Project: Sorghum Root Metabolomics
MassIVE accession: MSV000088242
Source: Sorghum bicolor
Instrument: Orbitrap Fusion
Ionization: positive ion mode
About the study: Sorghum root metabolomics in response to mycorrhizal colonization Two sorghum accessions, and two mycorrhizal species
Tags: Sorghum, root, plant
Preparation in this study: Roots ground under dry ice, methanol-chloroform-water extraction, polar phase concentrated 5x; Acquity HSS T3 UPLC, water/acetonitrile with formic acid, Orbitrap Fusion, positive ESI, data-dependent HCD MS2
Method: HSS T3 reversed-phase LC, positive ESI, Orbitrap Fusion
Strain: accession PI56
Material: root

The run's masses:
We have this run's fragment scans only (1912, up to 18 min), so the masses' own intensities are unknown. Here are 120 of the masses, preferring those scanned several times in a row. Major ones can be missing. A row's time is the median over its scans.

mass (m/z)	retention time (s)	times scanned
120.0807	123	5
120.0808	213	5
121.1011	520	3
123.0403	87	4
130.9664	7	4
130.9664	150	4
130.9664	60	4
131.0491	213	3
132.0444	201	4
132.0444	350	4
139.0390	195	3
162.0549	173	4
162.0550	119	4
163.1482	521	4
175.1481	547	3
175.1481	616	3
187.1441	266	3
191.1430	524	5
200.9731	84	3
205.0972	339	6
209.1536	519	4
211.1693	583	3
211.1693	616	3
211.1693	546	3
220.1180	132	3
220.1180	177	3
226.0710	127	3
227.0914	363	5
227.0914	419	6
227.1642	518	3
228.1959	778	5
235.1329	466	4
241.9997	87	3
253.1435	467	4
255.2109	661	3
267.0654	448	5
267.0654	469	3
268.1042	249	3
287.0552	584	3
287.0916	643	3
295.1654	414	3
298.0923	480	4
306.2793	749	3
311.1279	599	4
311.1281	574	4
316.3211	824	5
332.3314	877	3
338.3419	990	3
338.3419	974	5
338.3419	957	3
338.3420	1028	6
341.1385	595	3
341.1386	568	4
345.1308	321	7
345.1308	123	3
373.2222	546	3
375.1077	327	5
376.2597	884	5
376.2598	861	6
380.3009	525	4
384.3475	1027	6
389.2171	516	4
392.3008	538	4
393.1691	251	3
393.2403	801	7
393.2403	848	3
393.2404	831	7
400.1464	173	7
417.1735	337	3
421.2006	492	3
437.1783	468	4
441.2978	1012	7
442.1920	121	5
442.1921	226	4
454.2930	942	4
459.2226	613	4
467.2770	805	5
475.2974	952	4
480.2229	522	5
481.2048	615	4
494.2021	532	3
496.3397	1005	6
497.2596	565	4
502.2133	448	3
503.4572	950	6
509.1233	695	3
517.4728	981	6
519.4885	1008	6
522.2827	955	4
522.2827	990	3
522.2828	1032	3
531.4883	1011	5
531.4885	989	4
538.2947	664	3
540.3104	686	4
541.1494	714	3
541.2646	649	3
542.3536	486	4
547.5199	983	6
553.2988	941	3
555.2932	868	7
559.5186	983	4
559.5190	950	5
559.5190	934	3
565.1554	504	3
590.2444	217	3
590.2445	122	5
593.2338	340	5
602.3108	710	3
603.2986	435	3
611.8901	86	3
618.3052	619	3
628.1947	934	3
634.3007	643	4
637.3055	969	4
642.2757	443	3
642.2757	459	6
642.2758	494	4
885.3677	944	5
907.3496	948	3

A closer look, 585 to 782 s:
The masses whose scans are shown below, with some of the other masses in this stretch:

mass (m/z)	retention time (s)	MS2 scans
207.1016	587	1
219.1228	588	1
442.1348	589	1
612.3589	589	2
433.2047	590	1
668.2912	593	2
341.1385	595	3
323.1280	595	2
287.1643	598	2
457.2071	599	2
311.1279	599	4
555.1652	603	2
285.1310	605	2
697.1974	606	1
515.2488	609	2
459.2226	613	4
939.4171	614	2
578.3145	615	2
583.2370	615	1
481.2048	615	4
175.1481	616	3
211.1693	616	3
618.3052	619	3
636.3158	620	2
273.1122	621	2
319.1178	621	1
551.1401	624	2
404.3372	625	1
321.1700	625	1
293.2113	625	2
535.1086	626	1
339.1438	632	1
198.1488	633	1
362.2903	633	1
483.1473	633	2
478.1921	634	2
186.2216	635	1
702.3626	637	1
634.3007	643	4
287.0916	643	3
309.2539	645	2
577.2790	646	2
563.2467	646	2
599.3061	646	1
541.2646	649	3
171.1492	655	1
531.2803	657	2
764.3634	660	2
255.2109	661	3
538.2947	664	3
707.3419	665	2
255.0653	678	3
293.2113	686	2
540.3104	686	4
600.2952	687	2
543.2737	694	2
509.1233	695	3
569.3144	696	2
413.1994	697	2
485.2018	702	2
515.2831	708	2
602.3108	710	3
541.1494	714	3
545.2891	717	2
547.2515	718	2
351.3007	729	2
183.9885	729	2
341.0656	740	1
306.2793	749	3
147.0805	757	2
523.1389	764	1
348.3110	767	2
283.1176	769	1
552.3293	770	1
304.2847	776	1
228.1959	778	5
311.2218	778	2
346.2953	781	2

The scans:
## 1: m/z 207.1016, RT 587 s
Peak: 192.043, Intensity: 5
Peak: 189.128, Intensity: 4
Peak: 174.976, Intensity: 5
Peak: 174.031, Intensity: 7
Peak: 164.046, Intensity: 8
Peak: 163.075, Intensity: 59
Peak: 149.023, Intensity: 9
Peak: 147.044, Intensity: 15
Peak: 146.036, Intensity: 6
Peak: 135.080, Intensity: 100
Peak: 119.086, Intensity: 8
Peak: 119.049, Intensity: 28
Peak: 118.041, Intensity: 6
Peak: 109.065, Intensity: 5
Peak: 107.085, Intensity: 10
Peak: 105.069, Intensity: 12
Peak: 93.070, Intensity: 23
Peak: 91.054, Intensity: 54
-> Composition C12H15O3+; not identified further.
Annotated peaks:
- m/z 163.075 C10H11O2+ (C2H4O lost)
- m/z 149.023 C8H5O3+ (C4H10 lost)
- m/z 147.044 C9H7O2+ (C3H8O lost)
- m/z 135.080 C9H11O+ (C3H4O2 lost)
- m/z 119.086 C9H11+ (C3H4O3 lost)
- m/z 119.049 C8H7O+ (C4H8O2 lost)
- m/z 109.065 C7H9O+ (C5H6O2 lost)
- m/z 107.085 C8H11+
- m/z 105.069 C8H9+
- m/z 93.070 C7H9+
- m/z 91.054 C7H7+

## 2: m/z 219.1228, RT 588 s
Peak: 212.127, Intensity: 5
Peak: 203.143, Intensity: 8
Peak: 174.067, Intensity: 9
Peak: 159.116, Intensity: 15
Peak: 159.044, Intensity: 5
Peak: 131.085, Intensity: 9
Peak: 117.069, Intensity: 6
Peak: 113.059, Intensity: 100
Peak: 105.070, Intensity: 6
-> Likely formula C10H18O5 ([M+H]+, ion C10H19O5+).
Annotated peaks:
- m/z 117.069 C9H9+
- m/z 113.059 C6H9O2+
- m/z 105.070 C8H9+
Possible structures for C10H18O5 [M+H]+ (probability):
- 2-[2-(2-hydroxyethoxy)ethoxy]ethyl 2-methylprop-2-enoate, C=C(C)C(=O)OCCOCCOCCO (0.09)
- O=C(OCCOCCOCCO)C1CC1 (in silico) (0.05)
- not listed (0.86)

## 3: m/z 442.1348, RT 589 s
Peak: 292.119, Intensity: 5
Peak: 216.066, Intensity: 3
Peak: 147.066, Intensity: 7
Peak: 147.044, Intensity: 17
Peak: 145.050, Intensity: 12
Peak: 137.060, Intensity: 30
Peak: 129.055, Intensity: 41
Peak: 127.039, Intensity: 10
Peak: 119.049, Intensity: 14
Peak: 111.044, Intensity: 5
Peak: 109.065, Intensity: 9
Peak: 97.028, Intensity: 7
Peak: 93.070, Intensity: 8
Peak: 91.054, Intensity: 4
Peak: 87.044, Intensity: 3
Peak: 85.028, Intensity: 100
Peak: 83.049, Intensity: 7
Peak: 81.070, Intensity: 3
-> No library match. No formula scored well. Small ions: 147.066 C7H7N4+, 97.028 C5H5O2+, 93.070 C7H9+, 85.028 C4H5O2+, 83.049 C5H7O+.

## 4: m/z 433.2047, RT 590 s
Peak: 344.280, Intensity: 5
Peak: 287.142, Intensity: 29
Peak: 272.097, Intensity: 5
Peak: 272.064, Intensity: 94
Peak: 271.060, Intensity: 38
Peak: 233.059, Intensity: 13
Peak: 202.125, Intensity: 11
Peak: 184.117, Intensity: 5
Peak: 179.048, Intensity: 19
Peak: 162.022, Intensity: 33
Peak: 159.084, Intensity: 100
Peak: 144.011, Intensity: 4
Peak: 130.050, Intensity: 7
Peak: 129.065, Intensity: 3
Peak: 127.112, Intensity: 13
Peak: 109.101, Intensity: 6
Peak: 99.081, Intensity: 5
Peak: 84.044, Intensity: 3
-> Composition C18H34NaO10+; not identified further. This ion alone may not settle the call. Some main peaks are unassigned, so the spectrum may be mixed.

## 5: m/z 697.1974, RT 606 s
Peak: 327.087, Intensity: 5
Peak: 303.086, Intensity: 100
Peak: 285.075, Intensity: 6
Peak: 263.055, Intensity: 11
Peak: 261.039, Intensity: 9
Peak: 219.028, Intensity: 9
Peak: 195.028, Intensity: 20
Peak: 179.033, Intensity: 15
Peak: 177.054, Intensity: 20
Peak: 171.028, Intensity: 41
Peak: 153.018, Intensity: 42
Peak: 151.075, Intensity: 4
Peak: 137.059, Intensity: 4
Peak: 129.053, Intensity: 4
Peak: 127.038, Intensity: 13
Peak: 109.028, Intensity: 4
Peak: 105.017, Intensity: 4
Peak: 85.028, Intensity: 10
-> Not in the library, but it fragments like Hesperidin (COc1ccc(C2CC(=O)c3c(O)cc(OC4OC(COC5OC(C)C(O)C(O)C5O)C(O)C(O)C4O)cc3O2)cc1O) offset by +86.0004 = +C3H2O3. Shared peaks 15, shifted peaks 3. Formula C31H36O18, [M+H]+. The formula is firmer than the structure.
Annotated peaks:
- m/z 303.086 C16H15O6+
- m/z 285.075 C16H13O5+
- m/z 263.055 C13H11O6+
- m/z 261.039 C13H9O6+
- m/z 219.028 C11H7O5+
- m/z 195.028 C9H7O5+
- m/z 179.033 C9H7O4+
- m/z 177.054 C10H9O3+
- m/z 171.028 C7H7O5+
- m/z 153.018 C7H5O4+
- m/z 151.075 C9H11O2+
- m/z 137.059 C8H9O2+
- m/z 129.053 C6H9O3+
- m/z 85.028 C4H5O2+

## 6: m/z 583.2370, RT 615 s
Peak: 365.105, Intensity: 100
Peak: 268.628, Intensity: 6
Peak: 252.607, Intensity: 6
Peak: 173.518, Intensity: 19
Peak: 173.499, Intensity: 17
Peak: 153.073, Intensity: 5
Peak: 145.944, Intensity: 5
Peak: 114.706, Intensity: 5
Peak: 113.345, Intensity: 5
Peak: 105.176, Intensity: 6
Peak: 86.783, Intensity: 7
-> Tentative composition C26H40NaO13+. This ion alone may not settle the call.

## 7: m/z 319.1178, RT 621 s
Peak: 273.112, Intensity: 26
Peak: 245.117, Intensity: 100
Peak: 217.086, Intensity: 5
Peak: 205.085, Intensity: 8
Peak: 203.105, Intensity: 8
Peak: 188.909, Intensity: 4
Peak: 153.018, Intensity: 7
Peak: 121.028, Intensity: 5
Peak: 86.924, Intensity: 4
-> Likely formula C17H18O6 ([M+H]+, ion C17H19O6+).
Annotated peaks:
- m/z 273.112 C16H17O4+ (CH2O2 lost)
- m/z 245.117 C15H17O3+ (C2H2O3 lost)
- m/z 205.085 C12H13O3+
- m/z 203.105 C13H15O2+
- m/z 153.018 C7H5O4+
- m/z 121.028 C7H5O2+

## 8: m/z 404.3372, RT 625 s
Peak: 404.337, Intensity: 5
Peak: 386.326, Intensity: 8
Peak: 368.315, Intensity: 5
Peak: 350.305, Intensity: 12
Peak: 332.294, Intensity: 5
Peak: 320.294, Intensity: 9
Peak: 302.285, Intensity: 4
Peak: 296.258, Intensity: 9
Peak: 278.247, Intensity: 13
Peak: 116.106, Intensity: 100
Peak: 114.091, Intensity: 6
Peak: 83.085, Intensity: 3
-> Likely formula C22H45NO5 ([M+H]+, ion C22H46NO5+).
Annotated peaks:
- m/z 404.337 C22H46NO5+ precursor
- m/z 386.326 C22H44NO4+ (H2O lost)
- m/z 368.315 C22H42NO3+ (2 H2O lost)
- m/z 332.294 C22H38NO+
- m/z 320.294 C21H38NO+
- m/z 116.106 C6H14NO+
- m/z 114.091 C6H12NO+

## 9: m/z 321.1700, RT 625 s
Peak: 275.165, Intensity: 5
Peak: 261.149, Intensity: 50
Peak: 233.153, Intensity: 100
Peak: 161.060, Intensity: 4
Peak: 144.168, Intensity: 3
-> Composition C18H25O5+; not identified further.
Annotated peaks:
- m/z 233.153 C15H21O2+ (C3H4O3 lost)

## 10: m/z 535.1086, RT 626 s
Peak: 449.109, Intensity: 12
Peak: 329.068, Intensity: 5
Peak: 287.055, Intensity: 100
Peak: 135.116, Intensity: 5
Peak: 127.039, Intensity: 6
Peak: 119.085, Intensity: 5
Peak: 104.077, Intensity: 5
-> Likely formula C24H22O14 ([M+H]+, ion C24H23O14+).
Annotated peaks:
- m/z 287.055 C15H11O6+
- m/z 135.116 C10H15+
- m/z 127.039 C6H7O3+
- m/z 119.085 C9H11+

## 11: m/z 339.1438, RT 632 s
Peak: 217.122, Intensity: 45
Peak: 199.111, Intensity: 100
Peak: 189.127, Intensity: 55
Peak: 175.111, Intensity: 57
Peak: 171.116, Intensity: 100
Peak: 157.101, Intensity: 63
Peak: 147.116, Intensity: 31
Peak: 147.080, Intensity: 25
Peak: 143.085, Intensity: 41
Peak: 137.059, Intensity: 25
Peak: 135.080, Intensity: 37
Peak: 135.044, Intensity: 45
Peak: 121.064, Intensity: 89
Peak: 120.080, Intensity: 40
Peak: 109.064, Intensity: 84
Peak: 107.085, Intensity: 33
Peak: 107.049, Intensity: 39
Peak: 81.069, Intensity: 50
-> Level 3: related to the [M+H-H2O]+ ion of 7,8-Dihydroxy calonectrin, CC(=O)OCC12C(C=C(C)C(O)C1O)OC1C(OC(C)=O)CC2(C)C12CO2, with -C2H2 (-26.0157 Da). 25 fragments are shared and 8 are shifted. That gives C17H23O7+. The scaffold is a hypothesis.
Annotated peaks:
- m/z 217.122 C14H17O2+
- m/z 199.111 C14H15O+
- m/z 189.127 C13H17O+
- m/z 175.111 C12H15O+
- m/z 171.116 C13H15+
- m/z 157.101 C12H13+
- m/z 147.116 C11H15+
- m/z 147.080 C10H11O+
- m/z 143.085 C11H11+
- m/z 137.059 C8H9O2+
- m/z 135.080 C9H11O+
- m/z 121.064 C8H9O+
- m/z 109.064 C7H9O+
- m/z 107.085 C8H11+
- m/z 107.049 C7H7O+
- m/z 81.069 C6H9+

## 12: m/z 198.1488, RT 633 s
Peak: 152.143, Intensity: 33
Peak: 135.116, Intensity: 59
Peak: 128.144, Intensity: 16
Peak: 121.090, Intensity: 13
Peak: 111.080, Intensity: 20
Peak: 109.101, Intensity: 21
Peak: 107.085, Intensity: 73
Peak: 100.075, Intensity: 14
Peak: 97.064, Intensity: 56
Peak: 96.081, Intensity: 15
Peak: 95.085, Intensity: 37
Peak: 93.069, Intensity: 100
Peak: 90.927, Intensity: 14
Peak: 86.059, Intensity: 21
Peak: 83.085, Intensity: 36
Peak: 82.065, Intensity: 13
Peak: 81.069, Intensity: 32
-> Composition C11H20NO2+; not identified further.
Annotated peaks:
- m/z 152.143 C10H18N+ (CH2O2 lost)
- m/z 135.116 C10H15+ (CH5NO2 lost)
- m/z 128.144 C8H18N+ (C3H2O2 lost)
- m/z 111.080 C7H11O+ (C4H9NO lost)
- m/z 109.101 C8H13+ (C3H7NO2 lost)
- m/z 107.085 C8H11+ (C3H9NO2 lost)
- m/z 100.075 C5H10NO+ (C6H10O lost)
- m/z 97.064 C6H9O+
- m/z 96.081 C6H10N+
- m/z 95.085 C7H11+
- m/z 93.069 C7H9+
- m/z 86.059 C4H8NO+
- m/z 83.085 C6H11+
- m/z 82.065 C5H8N+
- m/z 81.069 C6H9+

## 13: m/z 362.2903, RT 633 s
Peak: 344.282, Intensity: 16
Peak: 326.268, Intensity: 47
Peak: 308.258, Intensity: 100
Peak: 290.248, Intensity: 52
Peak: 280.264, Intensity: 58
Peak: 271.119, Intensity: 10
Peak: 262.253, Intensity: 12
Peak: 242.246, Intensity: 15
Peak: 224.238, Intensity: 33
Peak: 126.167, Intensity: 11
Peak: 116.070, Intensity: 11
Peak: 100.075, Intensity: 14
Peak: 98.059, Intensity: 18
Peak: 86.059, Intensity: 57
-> Likely formula C19H39NO5 ([M+H]+, ion C19H40NO5+).

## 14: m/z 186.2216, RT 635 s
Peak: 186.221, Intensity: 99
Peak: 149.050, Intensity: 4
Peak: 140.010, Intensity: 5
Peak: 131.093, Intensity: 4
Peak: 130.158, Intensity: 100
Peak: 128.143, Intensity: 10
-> Composition C12H28N+; not identified further. Likely class: Organonitrogen compounds.
Annotated peaks:
- m/z 186.221 C12H28N+ precursor
- m/z 130.158 C8H20N+ (C4H8 lost)
- m/z 128.143 C8H18N+ (C4H10 lost)

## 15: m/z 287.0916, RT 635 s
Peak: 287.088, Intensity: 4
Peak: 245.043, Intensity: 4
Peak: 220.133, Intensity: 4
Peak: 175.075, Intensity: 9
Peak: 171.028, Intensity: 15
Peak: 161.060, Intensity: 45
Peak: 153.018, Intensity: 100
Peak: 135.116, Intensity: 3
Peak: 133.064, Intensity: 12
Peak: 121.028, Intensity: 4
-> Composition C16H15O5+; not identified further.
Annotated peaks:
- m/z 287.088 C16H15O5+ precursor
- m/z 245.043 C13H9O5+ (C3H6 lost)
- m/z 175.075 C11H11O2+
- m/z 171.028 C7H7O5+
- m/z 161.060 C10H9O2+
- m/z 153.018 C7H5O4+
- m/z 133.064 C9H9O+
- m/z 121.028 C7H5O2+

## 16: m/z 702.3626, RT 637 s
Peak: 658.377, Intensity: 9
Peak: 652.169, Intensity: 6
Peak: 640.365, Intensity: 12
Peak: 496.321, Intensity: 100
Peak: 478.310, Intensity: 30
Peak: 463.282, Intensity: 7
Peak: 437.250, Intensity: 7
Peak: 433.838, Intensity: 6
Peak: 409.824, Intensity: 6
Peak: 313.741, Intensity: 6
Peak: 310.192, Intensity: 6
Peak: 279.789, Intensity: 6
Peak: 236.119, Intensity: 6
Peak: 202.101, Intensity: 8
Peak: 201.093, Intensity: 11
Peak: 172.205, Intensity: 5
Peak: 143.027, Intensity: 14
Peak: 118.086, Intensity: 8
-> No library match. No formula scored well. Small ions: 172.205 C11H26N+, 118.086 C5H12NO2+.

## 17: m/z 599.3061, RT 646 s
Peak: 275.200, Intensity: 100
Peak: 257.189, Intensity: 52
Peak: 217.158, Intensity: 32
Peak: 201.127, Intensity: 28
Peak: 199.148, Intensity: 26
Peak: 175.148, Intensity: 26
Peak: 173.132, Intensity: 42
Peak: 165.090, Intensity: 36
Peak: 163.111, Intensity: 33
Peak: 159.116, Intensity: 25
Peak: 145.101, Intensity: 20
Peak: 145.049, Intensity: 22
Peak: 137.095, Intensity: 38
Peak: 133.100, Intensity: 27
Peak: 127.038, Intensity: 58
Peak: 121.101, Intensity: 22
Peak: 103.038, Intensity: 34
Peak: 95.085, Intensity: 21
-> Composition C30H47O12+; not identified further.
Annotated peaks:
- m/z 275.200 C18H27O2+
- m/z 257.189 C18H25O+
- m/z 217.158 C15H21O+
- m/z 201.127 C14H17O+
- m/z 199.148 C15H19+
- m/z 175.148 C13H19+
- m/z 173.132 C13H17+
- m/z 165.090 C10H13O2+
- m/z 163.111 C11H15O+
- m/z 159.116 C12H15+
- m/z 145.101 C11H13+
- m/z 145.049 C6H9O4+
- m/z 137.095 C9H13O+
- m/z 133.100 C10H13+
- m/z 127.038 C6H7O3+
- m/z 121.101 C9H13+
- m/z 103.038 C4H7O3+
- m/z 95.085 C7H11+

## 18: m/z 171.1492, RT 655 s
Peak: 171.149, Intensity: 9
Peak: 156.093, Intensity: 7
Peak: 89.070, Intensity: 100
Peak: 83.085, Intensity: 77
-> Likely formula C9H18N2O ([M+H]+, ion C9H19N2O+).
Annotated peaks:
- m/z 171.149 C9H19N2O+ precursor
- m/z 89.070 C3H9N2O+ (C6H10 lost)
- m/z 83.085 C6H11+ (C3H8N2O lost)

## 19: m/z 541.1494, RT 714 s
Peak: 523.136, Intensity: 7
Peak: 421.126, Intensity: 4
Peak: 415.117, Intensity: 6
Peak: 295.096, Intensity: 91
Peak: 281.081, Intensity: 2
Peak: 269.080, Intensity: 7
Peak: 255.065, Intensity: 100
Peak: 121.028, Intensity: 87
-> Ion C31H25O9+; neutral C31H24O9, RDBE 20; structure open.
Annotated peaks:
- m/z 523.136 C31H23O8+ (H2O lost)
- m/z 415.117 C25H19O6+
- m/z 295.096 C18H15O4+
- m/z 269.080 C16H13O4+
- m/z 255.065 C15H11O4+
- m/z 121.028 C7H5O2+

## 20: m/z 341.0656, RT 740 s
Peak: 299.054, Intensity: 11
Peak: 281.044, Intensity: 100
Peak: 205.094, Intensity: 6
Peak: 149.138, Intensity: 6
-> Composition C18H13O7+; not identified further.
Annotated peaks:
- m/z 299.054 C16H11O6+ (C2H2O lost)
- m/z 281.044 C16H9O5+ (C2H4O2 lost)

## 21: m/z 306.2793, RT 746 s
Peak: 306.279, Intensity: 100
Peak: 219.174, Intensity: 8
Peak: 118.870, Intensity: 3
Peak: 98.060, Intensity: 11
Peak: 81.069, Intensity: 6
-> A weak lead: FA 16:2 amide of pyrrolidine, C20H35NO, [M+H]+.
Annotated peaks:
- m/z 306.279 C20H36NO+ precursor
- m/z 219.174 C15H23O+ (C5H13N lost)
- m/z 98.060 C5H8NO+
- m/z 81.069 C6H9+

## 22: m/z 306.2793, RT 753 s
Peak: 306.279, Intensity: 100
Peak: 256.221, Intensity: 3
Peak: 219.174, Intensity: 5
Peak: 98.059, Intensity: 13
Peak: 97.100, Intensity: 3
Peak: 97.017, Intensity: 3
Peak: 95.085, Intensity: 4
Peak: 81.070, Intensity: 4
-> A weak lead: FA 16:2 amide of pyrrolidine, C20H35NO, [M+H]+.
Annotated peaks:
- m/z 306.279 C20H36NO+ precursor
- m/z 219.174 C15H23O+ (C5H13N lost)
- m/z 98.059 C5H8NO+
- m/z 97.100 C7H13+
- m/z 95.085 C7H11+
- m/z 81.070 C6H9+

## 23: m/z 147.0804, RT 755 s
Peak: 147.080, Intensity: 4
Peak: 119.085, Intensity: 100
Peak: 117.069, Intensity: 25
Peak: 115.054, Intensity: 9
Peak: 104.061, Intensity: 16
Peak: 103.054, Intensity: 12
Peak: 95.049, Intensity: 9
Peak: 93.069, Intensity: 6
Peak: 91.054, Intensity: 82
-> [M+H-H2O]+ of C10H12O2; best candidate, uncertain: 2,4,6-trimethylbenzoic acid, Cc1cc(C)c(C(=O)O)c(C)c1.
Annotated peaks:
- m/z 147.080 C10H11O+ precursor
- m/z 119.085 C9H11+ (CO lost)
- m/z 117.069 C9H9+ (CH2O lost)
- m/z 115.054 C9H7+ (CH4O lost)
- m/z 104.061 C8H8+•
- m/z 103.054 C8H7+ (C2H4O lost)
- m/z 95.049 C6H7O+ (C4H4 lost)
- m/z 93.069 C7H9+ (C3H2O lost)
- m/z 91.054 C7H7+ (C3H4O lost)
Possible structures for C10H12O2 [M+H-H2O]+ (probability):
- 2,4,6-trimethylbenzoic acid, Cc1cc(C)c(C(=O)O)c(C)c1 (0.53)
- not listed (0.47)

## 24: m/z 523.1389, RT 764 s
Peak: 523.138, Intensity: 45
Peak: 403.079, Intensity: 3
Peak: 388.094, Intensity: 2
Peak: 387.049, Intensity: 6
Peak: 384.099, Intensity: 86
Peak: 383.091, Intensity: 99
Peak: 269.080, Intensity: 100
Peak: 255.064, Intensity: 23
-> Tentative composition C31H23O8+.
Annotated peaks:
- m/z 523.138 C31H23O8+ precursor
- m/z 384.099 C24H16O5+•
- m/z 383.091 C24H15O5+
- m/z 269.080 C16H13O4+
- m/z 255.064 C15H11O4+

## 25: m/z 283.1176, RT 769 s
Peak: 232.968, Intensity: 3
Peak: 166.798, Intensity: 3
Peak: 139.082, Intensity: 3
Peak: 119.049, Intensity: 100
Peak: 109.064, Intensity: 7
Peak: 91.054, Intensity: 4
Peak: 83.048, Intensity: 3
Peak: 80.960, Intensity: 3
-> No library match. Ranked ion formulas (unconfirmed): C14H19O6+, score 0.75. The first would be C14H18O6 as [M+H]+. Under C14H19O6+: assigned ions: 119.049 C8H7O+, 109.064 C7H9O+.

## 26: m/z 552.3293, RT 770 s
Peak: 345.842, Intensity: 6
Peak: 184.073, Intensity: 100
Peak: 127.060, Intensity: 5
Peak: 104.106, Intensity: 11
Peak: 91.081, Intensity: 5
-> Tentative composition C26H51NO9P+.
Annotated peaks:
- m/z 184.073 C5H15NO4P+
- m/z 104.106 C5H14NO+

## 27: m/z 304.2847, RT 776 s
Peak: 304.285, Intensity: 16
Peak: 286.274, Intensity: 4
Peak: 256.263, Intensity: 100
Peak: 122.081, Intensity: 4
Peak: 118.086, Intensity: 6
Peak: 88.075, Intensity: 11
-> Composition C17H38NO3+; not identified further.
Annotated peaks:
- m/z 304.285 C17H38NO3+ precursor
- m/z 256.263 C16H34NO+ (CH4O2 lost)
- m/z 118.086 C5H12NO2+
- m/z 88.075 C4H10NO+

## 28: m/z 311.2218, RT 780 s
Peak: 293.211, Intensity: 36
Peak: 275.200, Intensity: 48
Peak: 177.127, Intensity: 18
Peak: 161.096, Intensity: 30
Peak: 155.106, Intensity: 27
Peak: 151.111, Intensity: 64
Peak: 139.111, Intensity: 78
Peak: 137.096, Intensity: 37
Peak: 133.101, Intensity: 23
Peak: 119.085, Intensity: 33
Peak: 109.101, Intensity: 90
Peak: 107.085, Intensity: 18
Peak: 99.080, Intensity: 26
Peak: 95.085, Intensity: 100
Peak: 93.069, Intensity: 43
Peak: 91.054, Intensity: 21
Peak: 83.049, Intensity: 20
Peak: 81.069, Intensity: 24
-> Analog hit: FA 18:3;O | [M+H]+ | delta +15.9949 | +O. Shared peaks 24, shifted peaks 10. Formula C18H30O4, [M+H]+. The scaffold is a hypothesis.
Annotated peaks:
- m/z 275.200 C18H27O2+ (2 H2O lost)
- m/z 177.127 C12H17O+
- m/z 151.111 C10H15O+
- m/z 139.111 C9H15O+
- m/z 137.096 C9H13O+
- m/z 133.101 C10H13+
- m/z 119.085 C9H11+
- m/z 109.101 C8H13+
- m/z 107.085 C8H11+
- m/z 99.080 C6H11O+
- m/z 95.085 C7H11+
- m/z 93.069 C7H9+
- m/z 91.054 C7H7+
- m/z 83.049 C5H7O+
- m/z 81.069 C6H9+

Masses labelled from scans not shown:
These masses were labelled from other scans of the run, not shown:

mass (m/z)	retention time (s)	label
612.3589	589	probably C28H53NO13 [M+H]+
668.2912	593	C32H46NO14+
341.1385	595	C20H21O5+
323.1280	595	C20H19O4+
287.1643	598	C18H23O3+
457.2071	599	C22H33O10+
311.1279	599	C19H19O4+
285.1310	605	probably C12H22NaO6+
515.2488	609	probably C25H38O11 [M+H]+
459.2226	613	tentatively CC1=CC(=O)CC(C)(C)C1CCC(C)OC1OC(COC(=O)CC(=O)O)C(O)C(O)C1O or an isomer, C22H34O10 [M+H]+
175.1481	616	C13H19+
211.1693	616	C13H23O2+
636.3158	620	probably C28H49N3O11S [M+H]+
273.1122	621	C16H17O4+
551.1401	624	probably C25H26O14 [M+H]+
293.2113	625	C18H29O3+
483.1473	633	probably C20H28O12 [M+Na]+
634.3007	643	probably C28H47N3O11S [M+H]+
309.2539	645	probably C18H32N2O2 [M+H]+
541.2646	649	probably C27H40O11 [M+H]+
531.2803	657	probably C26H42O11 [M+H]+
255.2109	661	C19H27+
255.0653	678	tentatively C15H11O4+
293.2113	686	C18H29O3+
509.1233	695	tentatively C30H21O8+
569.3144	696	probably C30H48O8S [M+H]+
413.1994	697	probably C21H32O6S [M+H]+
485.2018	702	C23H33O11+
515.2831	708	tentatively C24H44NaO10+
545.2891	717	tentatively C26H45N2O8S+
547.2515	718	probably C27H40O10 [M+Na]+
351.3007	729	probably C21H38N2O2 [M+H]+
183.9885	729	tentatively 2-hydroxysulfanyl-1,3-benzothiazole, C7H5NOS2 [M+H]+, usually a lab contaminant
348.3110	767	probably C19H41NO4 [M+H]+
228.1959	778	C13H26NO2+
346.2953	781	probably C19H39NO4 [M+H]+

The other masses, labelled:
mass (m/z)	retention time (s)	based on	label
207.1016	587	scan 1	C12H15O3+
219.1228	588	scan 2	probably C10H18O5 [M+H]+
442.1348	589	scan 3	unknown
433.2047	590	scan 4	probably C18H34NaO10+ (the spectrum may be mixed)
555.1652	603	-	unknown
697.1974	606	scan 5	probably C31H36O18 [M+H]+
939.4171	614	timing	probably [2M+Na]+ of the molecule that gives 459.2226 (C22H34O10)
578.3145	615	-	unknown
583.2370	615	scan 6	tentatively C26H40NaO13+
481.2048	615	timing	probably [M+Na]+ of the molecule that gives 459.2226 (C22H34O10)
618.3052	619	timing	probably [M+H-H2O]+ of the molecule that gives 636.3158 (C28H49N3O11S)
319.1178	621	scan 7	probably C17H18O6 [M+H]+
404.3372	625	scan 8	probably C22H45NO5 [M+H]+
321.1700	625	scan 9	C18H25O5+
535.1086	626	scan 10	probably C24H22O14 [M+H]+
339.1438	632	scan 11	C17H23O7+
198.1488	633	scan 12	C11H20NO2+
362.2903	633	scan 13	probably C19H39NO5 [M+H]+
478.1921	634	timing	probably [M+NH4]+ of the molecule that gives 483.1473 (C20H28O12)
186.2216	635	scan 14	C12H28N+
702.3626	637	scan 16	unknown
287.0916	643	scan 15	C16H15O5+
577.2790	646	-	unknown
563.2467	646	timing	probably [M+Na]+ of the molecule that gives 541.2646 (C27H40O11)
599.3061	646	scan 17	C30H47O12+
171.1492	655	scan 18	probably C9H18N2O [M+H]+
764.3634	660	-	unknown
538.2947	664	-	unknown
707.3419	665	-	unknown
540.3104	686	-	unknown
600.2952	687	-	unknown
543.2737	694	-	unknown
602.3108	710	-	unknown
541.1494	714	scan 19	C31H25O9+
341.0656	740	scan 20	C18H13O7+
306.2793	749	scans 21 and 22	tentatively FA 16:2 amide of pyrrolidine, C20H35NO [M+H]+
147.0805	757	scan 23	tentatively 2,4,6-trimethylbenzoic acid, C10H12O2 [M+H-H2O]+
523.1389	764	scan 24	tentatively C31H23O8+
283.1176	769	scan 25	unknown
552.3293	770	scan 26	tentatively C26H51NO9P+
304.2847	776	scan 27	C17H38NO3+
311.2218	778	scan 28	probably C18H30O4 [M+H]+

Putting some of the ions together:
- At 613 s, 3 masses probably come from one molecule, tentatively CC1=CC(=O)CC(C)(C)C1CCC(C)OC1OC(COC(=O)CC(=O)O)C(O)C(O)C1O or an isomer (C22H34O10): 459.2226 [M+H]+, 481.2048 [M+Na]+ and 939.4171 [2M+Na]+.
- At 620 s, 2 masses probably come from one molecule, C28H49N3O11S: 636.3158 [M+H]+ and 618.3052 [M+H-H2O]+.
- At 633 s, 2 masses probably come from one molecule, C20H28O12: 483.1473 [M+Na]+ and 478.1921 [M+NH4]+.
- At 649 s, 2 masses probably come from one molecule, C27H40O11: 541.2646 [M+H]+ and 563.2467 [M+Na]+.